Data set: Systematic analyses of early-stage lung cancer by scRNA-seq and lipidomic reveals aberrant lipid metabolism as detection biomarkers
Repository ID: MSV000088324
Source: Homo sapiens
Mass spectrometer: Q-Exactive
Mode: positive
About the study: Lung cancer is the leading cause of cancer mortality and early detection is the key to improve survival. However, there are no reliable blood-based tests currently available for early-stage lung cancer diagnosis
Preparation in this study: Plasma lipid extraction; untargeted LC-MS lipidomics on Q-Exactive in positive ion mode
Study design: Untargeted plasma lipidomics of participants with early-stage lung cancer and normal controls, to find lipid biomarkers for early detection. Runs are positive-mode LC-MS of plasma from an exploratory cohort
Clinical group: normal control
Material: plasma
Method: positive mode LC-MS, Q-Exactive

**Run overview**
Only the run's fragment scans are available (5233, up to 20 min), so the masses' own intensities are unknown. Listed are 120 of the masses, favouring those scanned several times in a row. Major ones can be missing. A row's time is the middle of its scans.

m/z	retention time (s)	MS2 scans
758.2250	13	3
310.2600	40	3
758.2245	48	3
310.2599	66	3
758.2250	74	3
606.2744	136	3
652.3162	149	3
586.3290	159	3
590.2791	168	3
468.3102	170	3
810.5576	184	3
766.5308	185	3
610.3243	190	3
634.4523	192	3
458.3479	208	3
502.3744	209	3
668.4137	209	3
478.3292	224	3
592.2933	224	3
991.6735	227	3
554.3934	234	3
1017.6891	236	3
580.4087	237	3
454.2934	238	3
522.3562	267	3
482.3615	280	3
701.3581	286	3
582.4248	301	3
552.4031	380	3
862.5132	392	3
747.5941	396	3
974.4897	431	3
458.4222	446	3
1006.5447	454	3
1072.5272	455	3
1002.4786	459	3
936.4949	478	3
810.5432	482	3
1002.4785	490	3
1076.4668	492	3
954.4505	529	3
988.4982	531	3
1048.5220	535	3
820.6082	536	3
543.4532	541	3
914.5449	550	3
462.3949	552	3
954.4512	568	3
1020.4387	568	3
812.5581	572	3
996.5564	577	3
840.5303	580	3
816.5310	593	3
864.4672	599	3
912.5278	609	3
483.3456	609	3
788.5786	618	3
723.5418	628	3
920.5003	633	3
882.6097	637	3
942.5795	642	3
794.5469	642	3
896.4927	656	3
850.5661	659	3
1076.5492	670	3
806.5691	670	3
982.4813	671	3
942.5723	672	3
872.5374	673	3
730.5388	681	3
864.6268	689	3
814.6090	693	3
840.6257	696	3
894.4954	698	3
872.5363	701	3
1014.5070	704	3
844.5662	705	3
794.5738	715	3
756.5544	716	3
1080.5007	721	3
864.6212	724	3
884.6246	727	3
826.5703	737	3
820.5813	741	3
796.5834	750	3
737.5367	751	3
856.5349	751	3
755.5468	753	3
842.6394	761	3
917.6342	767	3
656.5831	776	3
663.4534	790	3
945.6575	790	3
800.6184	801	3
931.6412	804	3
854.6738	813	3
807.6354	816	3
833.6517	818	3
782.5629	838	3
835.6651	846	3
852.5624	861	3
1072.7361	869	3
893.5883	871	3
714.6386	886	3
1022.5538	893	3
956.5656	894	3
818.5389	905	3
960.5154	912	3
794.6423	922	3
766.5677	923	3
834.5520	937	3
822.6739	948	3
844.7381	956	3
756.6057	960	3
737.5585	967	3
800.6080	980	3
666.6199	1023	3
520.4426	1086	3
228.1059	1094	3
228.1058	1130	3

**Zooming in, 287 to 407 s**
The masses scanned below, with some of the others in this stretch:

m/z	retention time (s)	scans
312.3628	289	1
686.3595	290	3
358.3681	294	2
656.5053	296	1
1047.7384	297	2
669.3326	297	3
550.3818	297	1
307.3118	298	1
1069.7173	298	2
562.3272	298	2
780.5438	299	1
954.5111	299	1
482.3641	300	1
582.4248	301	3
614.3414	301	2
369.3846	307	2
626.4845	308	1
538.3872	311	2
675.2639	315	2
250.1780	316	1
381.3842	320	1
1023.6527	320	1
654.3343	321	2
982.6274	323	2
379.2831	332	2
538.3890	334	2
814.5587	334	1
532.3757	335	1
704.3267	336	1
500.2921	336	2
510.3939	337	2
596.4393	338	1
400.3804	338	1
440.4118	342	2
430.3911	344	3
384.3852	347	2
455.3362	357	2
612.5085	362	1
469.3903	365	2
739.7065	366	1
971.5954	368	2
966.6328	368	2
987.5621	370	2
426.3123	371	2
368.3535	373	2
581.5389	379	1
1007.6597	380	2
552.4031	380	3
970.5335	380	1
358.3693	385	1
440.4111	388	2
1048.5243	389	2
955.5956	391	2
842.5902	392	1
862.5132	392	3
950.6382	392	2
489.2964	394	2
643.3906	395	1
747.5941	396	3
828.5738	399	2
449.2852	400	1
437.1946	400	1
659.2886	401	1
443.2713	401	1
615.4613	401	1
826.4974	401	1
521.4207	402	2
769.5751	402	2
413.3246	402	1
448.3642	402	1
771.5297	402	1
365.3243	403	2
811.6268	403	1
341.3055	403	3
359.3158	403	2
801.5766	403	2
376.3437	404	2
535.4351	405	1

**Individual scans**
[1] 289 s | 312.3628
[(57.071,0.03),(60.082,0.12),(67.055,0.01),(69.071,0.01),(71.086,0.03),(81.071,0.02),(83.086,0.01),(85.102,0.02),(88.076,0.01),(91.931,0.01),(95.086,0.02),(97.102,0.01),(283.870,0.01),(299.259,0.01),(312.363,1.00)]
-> Composition C21H46N+; not identified further. Estimated probability 0.99.
Peak assignments:
m/z 57.071 C4H9+
m/z 60.082 C3H10N+
m/z 69.071 C5H9+
m/z 71.086 C5H11+
m/z 83.086 C6H11+
m/z 85.102 C6H13+
m/z 97.102 C7H13+
m/z 312.363 precursor
Structure candidates for C21H46N [M]+, most likely first:
trimethyl(octadecyl)azanium, CCCCCCCCCCCCCCCCCC[N+](C)(C)C 0.33
not listed 0.67

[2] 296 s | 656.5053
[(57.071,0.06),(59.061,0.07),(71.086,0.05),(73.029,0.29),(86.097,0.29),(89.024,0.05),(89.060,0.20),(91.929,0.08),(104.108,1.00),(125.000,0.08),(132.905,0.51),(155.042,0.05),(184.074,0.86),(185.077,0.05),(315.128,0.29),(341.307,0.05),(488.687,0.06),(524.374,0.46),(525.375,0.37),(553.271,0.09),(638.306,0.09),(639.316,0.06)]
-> Fragments with one fitting formula: 104.108 C5H14NO+, 89.060 C4H9O2+, 89.024 C3H5O3+, 86.097 C5H12N+, 73.029 C3H5O2+, 71.086 C5H11+, 59.061 C2H7N2+, 57.071 C4H9+. No formula scored well. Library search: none.

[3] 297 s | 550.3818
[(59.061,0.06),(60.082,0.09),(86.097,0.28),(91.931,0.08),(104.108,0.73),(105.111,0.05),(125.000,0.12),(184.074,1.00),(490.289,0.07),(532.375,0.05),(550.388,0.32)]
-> Composition C28H57NO7P+; not identified further. Estimated probability 1.00. Likely class: Glycerophospholipids.
Peak assignments:
m/z 60.082 C3H10N+
m/z 86.097 C5H12N+
m/z 104.108 C5H14NO+
m/z 125.000 C2H6O4P+
m/z 550.388 precursor

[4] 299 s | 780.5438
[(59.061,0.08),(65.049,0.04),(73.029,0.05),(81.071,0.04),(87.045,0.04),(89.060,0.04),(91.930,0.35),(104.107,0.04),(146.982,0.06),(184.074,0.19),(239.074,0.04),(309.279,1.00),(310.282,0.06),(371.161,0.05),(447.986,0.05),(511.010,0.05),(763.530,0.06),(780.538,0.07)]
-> Tentative composition C40H78NO13+. Estimated probability 0.58.
Peak assignments:
m/z 73.029 C3H5O2+
m/z 89.060 C4H9O2+
m/z 309.279 C20H37O2+
m/z 763.530 C40H75O13+ (NH3 lost)
Structure candidates for C40H74O13 [M+NH4]+, most likely first:
CCCCCCCCC=CCCCCCCCC(=O)OCCOCCOCCOCCOCCOCCOCCOCCOC(=O)CCCCC(=O)O (in silico) 0.16
not listed 0.84

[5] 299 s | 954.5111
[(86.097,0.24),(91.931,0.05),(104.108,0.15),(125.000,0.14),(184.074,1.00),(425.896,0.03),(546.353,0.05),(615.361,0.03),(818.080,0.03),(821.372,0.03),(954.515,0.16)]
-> Fragments with one fitting formula: 104.108 C5H14NO+, 86.097 C5H12N+. No formula scored well. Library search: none.

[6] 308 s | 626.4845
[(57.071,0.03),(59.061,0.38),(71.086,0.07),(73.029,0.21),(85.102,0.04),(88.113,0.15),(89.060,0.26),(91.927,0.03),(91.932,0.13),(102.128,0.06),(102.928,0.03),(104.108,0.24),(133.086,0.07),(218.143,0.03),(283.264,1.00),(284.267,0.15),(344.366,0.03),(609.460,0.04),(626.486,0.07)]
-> Composition C32H68NO10+; not identified further. Estimated probability 0.99. Likely class: Fatty Acyls.
Peak assignments:
m/z 71.086 C5H11+
m/z 73.029 C3H5O2+
m/z 85.102 C6H13+
m/z 89.060 C4H9O2+
m/z 133.086 C6H13O3+
m/z 283.264 C18H35O2+
m/z 609.460 C32H65O10+ (NH3 lost)
m/z 626.486 precursor

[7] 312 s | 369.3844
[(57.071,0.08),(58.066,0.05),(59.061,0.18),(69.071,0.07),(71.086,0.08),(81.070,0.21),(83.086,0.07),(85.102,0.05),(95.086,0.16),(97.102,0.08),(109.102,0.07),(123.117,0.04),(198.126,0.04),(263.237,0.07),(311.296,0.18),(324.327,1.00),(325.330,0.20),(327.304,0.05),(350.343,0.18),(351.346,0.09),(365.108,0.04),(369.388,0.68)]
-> C23H49N2O+; most likely C23H48N2O as [M+H]+. No structure assigned. Estimated probability 0.99.
Peak assignments:
m/z 57.071 C4H9+
m/z 58.066 C3H8N+
m/z 59.061 C2H7N2+
m/z 69.071 C5H9+
m/z 71.086 C5H11+
m/z 81.070 C6H9+
m/z 83.086 C6H11+
m/z 85.102 C6H13+
m/z 95.086 C7H11+
m/z 97.102 C7H13+
m/z 109.102 C8H13+
m/z 123.117 C9H15+
m/z 324.327 C21H42NO+ (C2H7N lost)
m/z 369.388 precursor
Structure candidates for C23H48N2O [M+H]+, most likely first:
Stearamidopropyl dimethylamine, CCCCCCCCCCCCCCCCCC(=O)NCCCN(C)C 0.46
N-[3-(dimethylamino)propyl]-16-methylheptadecanamide, CC(C)CCCCCCCCCCCCCCC(=O)NCCCN(C)C 0.34
not listed 0.20

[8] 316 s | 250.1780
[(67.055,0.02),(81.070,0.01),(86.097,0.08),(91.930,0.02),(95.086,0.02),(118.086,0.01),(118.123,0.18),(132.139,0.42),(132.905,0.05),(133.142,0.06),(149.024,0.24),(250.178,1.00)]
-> Composition C13H25NNaO2+; not identified further. Another ion of the same compound would help confirm this. Estimated probability 0.95.
Peak assignments:
m/z 86.097 C5H12N+
m/z 95.086 C7H11+
m/z 118.123 C6H16NO+
m/z 132.139 C7H18NO+
m/z 250.178 precursor

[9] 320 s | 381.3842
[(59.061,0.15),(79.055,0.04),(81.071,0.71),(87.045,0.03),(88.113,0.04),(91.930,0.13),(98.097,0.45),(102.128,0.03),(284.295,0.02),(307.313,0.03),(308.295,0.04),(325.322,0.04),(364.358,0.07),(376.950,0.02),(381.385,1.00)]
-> C24H49N2O+; most likely C24H48N2O as [M+H]+. No structure assigned. Estimated probability 0.85.
Peak assignments:
m/z 59.061 C2H7N2+
m/z 79.055 C6H7+
m/z 81.071 C6H9+
m/z 88.113 C5H14N+
m/z 98.097 C6H12N+
m/z 102.128 C6H16N+
m/z 308.295 C20H38NO+ (C4H11N lost)
m/z 325.322 C20H41N2O+ (C4H8 lost)
m/z 364.358 C24H46NO+ (NH3 lost)
m/z 381.385 precursor

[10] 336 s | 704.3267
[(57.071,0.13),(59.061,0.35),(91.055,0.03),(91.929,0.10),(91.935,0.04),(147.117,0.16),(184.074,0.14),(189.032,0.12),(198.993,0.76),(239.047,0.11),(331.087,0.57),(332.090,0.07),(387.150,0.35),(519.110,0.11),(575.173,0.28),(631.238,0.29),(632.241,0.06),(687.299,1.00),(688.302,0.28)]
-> Formula only (level 4): ion C38H44F2N5O6+; adduct uncertain.
Peak assignments:
m/z 57.071 C4H9+
m/z 59.061 C2H7N2+
m/z 147.117 C11H15+
m/z 519.110 C26H17F2N4O6+
m/z 575.173 C30H25F2N4O6+
m/z 631.238 C34H33F2N4O6+ (C4H11N lost)
m/z 687.299 C38H41F2N4O6+ (NH3 lost)

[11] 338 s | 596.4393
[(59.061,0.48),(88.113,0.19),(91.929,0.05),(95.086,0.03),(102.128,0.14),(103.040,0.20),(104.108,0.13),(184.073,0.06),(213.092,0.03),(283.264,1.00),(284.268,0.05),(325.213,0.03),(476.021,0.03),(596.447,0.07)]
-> Fragments with one fitting formula: 104.108 C5H14NO+, 103.040 C4H7O3+, 102.128 C6H16N+, 88.113 C5H14N+, 59.061 C2H7N2+. Ranked ion formulas (unconfirmed): C31H58N5O6+ 0.14. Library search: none.

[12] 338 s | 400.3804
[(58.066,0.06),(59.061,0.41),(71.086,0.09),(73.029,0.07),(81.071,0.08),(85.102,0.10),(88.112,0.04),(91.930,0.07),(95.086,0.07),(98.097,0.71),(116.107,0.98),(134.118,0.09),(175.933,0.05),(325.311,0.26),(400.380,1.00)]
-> C24H50NO3+; most likely C24H49NO3 as [M+H]+. No structure assigned. Estimated probability 0.99. Likely class: Fatty Acyls.
Peak assignments:
m/z 58.066 C3H8N+
m/z 71.086 C5H11+
m/z 73.029 C3H5O2+
m/z 81.071 C6H9+
m/z 85.102 C6H13+
m/z 88.112 C5H14N+
m/z 95.086 C7H11+
m/z 98.097 C6H12N+
m/z 116.107 C6H14NO+
m/z 134.118 C6H16NO2+
m/z 325.311 C21H41O2+ (C3H9NO lost)
m/z 400.380 precursor

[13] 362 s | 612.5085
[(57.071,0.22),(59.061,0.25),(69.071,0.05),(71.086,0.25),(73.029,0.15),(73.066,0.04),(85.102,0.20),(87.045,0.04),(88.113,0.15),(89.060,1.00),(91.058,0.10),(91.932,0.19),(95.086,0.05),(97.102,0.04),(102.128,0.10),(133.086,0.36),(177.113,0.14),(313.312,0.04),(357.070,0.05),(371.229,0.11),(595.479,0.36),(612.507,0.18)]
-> C32H70NO9+; most likely C32H66O9 as [M+NH4]+. No structure assigned. Estimated probability 0.99. Likely class: Organooxygen compounds.
Peak assignments:
m/z 57.071 C4H9+
m/z 69.071 C5H9+
m/z 71.086 C5H11+
m/z 73.029 C3H5O2+
m/z 73.066 C4H9O+
m/z 85.102 C6H13+
m/z 87.045 C4H7O2+
m/z 95.086 C7H11+
m/z 97.102 C7H13+
m/z 313.312 C20H41O2+
m/z 371.229 C16H35O9+
m/z 595.479 C32H67O9+ (NH3 lost)
m/z 612.507 precursor
Structure candidates for C32H66O9 [M+NH4]+, most likely first:
CCCCCCCCCCCCCCCCOCCOCCOCCOCCOCCOCCOCCOCCO 0.49
not listed 0.51

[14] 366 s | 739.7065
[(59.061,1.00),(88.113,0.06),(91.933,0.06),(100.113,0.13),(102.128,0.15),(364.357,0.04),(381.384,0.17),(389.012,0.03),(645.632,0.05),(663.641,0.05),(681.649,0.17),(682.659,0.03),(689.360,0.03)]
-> Fragments with one fitting formula: 102.128 C6H16N+, 100.113 C6H14N+, 88.113 C5H14N+, 59.061 C2H7N2+. Ranked ion formulas (unconfirmed): C49H91N2O2+ 0.28. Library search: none.

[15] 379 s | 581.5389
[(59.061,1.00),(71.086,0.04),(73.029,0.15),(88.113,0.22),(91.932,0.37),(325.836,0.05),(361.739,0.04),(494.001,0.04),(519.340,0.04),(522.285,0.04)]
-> Fragments with one fitting formula: 88.113 C5H14N+, 73.029 C3H5O2+, 59.061 C2H7N2+. No formula scored well. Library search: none.

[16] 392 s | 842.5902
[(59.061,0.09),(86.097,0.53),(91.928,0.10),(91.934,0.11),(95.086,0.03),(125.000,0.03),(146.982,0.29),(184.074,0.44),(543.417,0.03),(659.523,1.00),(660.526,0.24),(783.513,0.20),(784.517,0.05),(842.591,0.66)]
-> Level 4: C44H86NO10P | [M+Na]+.
Peak assignments:
m/z 86.097 C5H12N+
m/z 146.982 C2H5NaO4P+
m/z 842.591 precursor

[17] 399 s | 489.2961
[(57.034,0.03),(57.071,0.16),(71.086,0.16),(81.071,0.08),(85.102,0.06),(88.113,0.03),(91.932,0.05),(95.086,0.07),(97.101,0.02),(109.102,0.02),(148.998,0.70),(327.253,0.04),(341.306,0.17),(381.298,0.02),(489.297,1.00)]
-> C23H47NaO7P+; most likely C23H47O7P as [M+Na]+. No structure assigned. Estimated probability 0.99. Likely class: Glycerophospholipids.
Peak assignments:
m/z 57.071 C4H9+
m/z 71.086 C5H11+
m/z 81.071 C6H9+
m/z 85.102 C6H13+
m/z 95.086 C7H11+
m/z 148.998 C2H7NaO4P+
m/z 341.306 C21H41O3+
m/z 489.297 precursor
Structure candidates for C23H47O7P [M+Na]+, most likely first:
CCCCCCCCCCCCCCCCCC(=O)OCC(O)COP(=O)(OC)OC (in silico) 0.13
CCCCCCCCCCCCCCCCCC(=O)OCC(O)COP(=O)(O)OCC (in silico) 0.07
not listed 0.80

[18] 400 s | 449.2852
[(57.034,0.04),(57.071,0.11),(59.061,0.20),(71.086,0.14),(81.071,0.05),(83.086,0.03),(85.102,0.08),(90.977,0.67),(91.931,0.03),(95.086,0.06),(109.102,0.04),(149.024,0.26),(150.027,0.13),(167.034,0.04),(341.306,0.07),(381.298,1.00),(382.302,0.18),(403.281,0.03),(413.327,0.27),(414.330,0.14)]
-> Fragments with one fitting formula: 95.086 C7H11+, 85.102 C6H13+, 81.071 C6H9+, 71.086 C5H11+, 59.061 C2H7N2+, 57.071 C4H9+. No formula scored well. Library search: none.

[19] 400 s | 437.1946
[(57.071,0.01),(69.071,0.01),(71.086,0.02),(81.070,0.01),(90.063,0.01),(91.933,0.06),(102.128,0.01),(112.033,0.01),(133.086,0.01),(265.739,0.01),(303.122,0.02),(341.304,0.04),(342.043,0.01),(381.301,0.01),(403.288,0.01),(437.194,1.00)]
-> Fragments with one fitting formula: 102.128 C6H16N+, 81.070 C6H9+, 71.086 C5H11+, 69.071 C5H9+, 57.071 C4H9+. No formula scored well. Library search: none.

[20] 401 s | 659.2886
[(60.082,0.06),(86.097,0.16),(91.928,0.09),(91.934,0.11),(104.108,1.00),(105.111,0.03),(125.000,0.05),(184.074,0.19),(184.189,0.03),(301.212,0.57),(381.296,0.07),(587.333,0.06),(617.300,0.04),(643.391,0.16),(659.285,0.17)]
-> Fragments with one fitting formula: 104.108 C5H14NO+, 86.097 C5H12N+, 60.082 C3H10N+. No formula scored well. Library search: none.

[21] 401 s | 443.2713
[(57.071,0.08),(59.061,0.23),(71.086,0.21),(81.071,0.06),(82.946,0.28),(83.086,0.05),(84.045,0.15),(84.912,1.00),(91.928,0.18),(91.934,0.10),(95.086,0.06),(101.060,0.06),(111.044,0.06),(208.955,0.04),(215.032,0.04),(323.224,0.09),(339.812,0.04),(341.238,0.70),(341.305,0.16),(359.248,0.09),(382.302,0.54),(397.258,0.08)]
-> Fragments with one fitting formula: 95.086 C7H11+, 84.045 C4H6NO+, 83.086 C6H11+, 81.071 C6H9+, 71.086 C5H11+, 59.061 C2H7N2+, 57.071 C4H9+. No formula scored well. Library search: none.

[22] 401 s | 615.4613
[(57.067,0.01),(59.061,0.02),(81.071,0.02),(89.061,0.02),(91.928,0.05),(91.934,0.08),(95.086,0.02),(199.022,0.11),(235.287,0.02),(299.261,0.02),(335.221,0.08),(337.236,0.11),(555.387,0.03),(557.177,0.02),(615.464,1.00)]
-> Tentative composition C36H64NaO6+. Estimated probability 0.73.
Peak assignments:
m/z 81.071 C6H9+
m/z 95.086 C7H11+
m/z 199.022 C6H8NaO6+
m/z 299.261 C18H35O3+
m/z 337.236 C18H34NaO4+
m/z 615.464 precursor

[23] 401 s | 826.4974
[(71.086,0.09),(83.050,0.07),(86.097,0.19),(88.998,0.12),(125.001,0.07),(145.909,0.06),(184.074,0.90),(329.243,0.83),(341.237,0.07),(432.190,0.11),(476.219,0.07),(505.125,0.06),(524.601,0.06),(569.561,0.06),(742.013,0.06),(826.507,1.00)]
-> Fragments with one fitting formula: 86.097 C5H12N+, 71.086 C5H11+. No formula scored well. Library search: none.

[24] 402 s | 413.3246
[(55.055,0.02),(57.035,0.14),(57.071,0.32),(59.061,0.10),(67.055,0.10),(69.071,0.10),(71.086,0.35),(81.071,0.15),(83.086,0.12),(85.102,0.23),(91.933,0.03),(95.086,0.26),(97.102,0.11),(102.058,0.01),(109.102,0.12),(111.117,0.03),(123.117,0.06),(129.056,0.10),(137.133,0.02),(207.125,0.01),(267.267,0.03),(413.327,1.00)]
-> Composition C24H45O5+; not identified further. Estimated probability 0.97.
Peak assignments:
m/z 55.055 C4H7+
m/z 57.035 C3H5O+
m/z 57.071 C4H9+
m/z 67.055 C5H7+
m/z 69.071 C5H9+
m/z 71.086 C5H11+
m/z 81.071 C6H9+
m/z 83.086 C6H11+
m/z 85.102 C6H13+
m/z 95.086 C7H11+
m/z 97.102 C7H13+
m/z 109.102 C8H13+
m/z 111.117 C8H15+
m/z 123.117 C9H15+
m/z 129.056 C6H9O3+
m/z 137.133 C10H17+
m/z 413.327 precursor

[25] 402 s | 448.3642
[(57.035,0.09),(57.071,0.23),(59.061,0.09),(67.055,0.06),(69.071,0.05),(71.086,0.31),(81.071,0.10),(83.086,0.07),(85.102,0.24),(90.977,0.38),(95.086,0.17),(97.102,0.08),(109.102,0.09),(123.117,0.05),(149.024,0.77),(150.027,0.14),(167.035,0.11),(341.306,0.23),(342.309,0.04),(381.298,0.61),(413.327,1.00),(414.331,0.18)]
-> Tentative composition C24H50NO6+.

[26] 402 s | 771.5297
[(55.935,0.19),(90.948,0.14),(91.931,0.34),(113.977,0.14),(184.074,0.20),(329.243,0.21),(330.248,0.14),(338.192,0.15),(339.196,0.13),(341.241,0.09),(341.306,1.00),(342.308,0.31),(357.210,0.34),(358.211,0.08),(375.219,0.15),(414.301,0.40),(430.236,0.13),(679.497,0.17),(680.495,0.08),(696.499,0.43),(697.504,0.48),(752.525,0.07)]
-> Neutral losses: C2H5NO2 to 696.499. No formula scored well. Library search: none.

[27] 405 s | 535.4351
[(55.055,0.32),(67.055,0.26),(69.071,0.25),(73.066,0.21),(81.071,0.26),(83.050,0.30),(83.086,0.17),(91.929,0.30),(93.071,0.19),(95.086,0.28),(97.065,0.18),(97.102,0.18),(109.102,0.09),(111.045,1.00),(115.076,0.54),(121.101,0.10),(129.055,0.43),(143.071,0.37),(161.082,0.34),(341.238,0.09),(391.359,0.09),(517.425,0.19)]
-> Neutral losses: H2O to 517.425. Ranked ion formulas (unconfirmed): C33H59O5+ 0.89. The first would be C33H58O5 as [M+H]+. If C33H59O5+: fragment formulas: 517.425 C33H57O4+, 391.359 C26H47O2+, 161.082 C7H13O4+, 143.071 C7H11O3+, 129.055 C6H9O3+, 121.101 C9H13+, 115.076 C6H11O2+, 111.045 C6H7O2+, 109.102 C8H13+, 97.102 C7H13+, 97.065 C6H9O+, 95.086 C7H11+, 93.071 C7H9+, 83.086 C6H11+, 83.050 C5H7O+, 81.071 C6H9+, 73.066 C4H9O+, 69.071 C5H9+, 67.055 C5H7+, 55.055 C4H7+. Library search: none.

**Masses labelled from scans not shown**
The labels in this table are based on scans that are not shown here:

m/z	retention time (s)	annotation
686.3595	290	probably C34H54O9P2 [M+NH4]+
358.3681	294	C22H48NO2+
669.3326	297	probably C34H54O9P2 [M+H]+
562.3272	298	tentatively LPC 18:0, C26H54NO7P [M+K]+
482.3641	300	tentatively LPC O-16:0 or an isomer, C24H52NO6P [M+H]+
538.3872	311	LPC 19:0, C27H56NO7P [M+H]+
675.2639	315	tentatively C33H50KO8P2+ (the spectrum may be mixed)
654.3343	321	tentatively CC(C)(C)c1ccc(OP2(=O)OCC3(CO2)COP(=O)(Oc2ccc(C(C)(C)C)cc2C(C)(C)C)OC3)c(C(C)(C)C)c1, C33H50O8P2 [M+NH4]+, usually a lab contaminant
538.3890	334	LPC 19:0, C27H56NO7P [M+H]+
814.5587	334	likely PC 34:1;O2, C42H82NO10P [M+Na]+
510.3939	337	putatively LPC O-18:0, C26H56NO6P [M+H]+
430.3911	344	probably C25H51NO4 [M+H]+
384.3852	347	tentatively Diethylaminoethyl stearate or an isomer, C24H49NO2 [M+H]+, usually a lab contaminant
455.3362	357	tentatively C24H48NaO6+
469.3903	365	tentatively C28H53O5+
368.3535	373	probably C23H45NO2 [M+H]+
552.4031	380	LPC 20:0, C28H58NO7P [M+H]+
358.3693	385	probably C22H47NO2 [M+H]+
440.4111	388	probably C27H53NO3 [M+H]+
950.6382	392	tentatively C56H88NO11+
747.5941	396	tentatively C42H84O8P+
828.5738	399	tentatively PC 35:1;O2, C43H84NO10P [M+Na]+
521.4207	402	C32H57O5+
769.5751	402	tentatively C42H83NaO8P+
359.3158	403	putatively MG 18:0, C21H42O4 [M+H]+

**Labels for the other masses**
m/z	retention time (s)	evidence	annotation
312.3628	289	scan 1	C21H46N+
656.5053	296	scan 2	unknown
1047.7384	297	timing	probably [2M+H]+ of the molecule that gives 562.3272 (tentatively LPC 18:0)
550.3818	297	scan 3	C28H57NO7P+
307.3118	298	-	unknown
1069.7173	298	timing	probably [2M+Na]+ of the molecule that gives 562.3272 (tentatively LPC 18:0)
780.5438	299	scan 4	tentatively C40H78NO13+
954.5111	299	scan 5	unknown
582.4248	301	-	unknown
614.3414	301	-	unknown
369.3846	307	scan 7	probably C23H48N2O [M+H]+
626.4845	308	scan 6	C32H68NO10+
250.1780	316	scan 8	probably C13H25NNaO2+
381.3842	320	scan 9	probably C24H48N2O [M+H]+
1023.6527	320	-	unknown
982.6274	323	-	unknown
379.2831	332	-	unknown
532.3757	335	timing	probably [M+Na]+ of the molecule that gives 510.3939 (putatively LPC O-18:0)
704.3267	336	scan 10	C38H44F2N5O6+
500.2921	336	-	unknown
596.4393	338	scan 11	unknown
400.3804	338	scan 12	probably C24H49NO3 [M+H]+
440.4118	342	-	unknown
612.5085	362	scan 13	probably C32H66O9 [M+NH4]+
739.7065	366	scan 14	unknown
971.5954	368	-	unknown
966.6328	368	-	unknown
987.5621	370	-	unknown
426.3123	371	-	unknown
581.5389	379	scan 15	unknown
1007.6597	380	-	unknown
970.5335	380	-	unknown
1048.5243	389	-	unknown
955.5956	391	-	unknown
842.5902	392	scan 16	probably C44H86NO10P [M+Na]+
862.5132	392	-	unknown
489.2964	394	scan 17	probably C23H47O7P [M+Na]+
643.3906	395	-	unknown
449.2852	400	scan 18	unknown
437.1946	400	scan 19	unknown
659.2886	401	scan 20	unknown
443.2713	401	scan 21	unknown
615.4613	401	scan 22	tentatively C36H64NaO6+
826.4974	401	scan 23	unknown
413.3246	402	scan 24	C24H45O5+
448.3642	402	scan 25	tentatively C24H50NO6+
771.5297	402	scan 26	unknown
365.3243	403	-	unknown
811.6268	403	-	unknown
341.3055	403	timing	probably [M+H-H2O]+ of the molecule that gives 359.3158 (putatively MG 18:0)
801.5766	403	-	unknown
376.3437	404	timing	probably [M+NH4]+ of the molecule that gives 359.3158 (putatively MG 18:0)
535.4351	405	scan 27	unknown

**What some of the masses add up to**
- At 298 s, 3 masses probably come from one molecule, tentatively LPC 18:0 (C26H54NO7P): 562.3272 [M+K]+, 1047.7384 [2M+H]+ and 1069.7173 [2M+Na]+.
- At 337 s, 2 masses probably come from one molecule, putatively LPC O-18:0 (C26H56NO6P): 510.3939 [M+H]+ and 532.3757 [M+Na]+.
- At 403 s, 3 masses probably come from one molecule, putatively MG 18:0 (C21H42O4): 359.3158 [M+H]+, 376.3437 [M+NH4]+ and 341.3055 [M+H-H2O]+.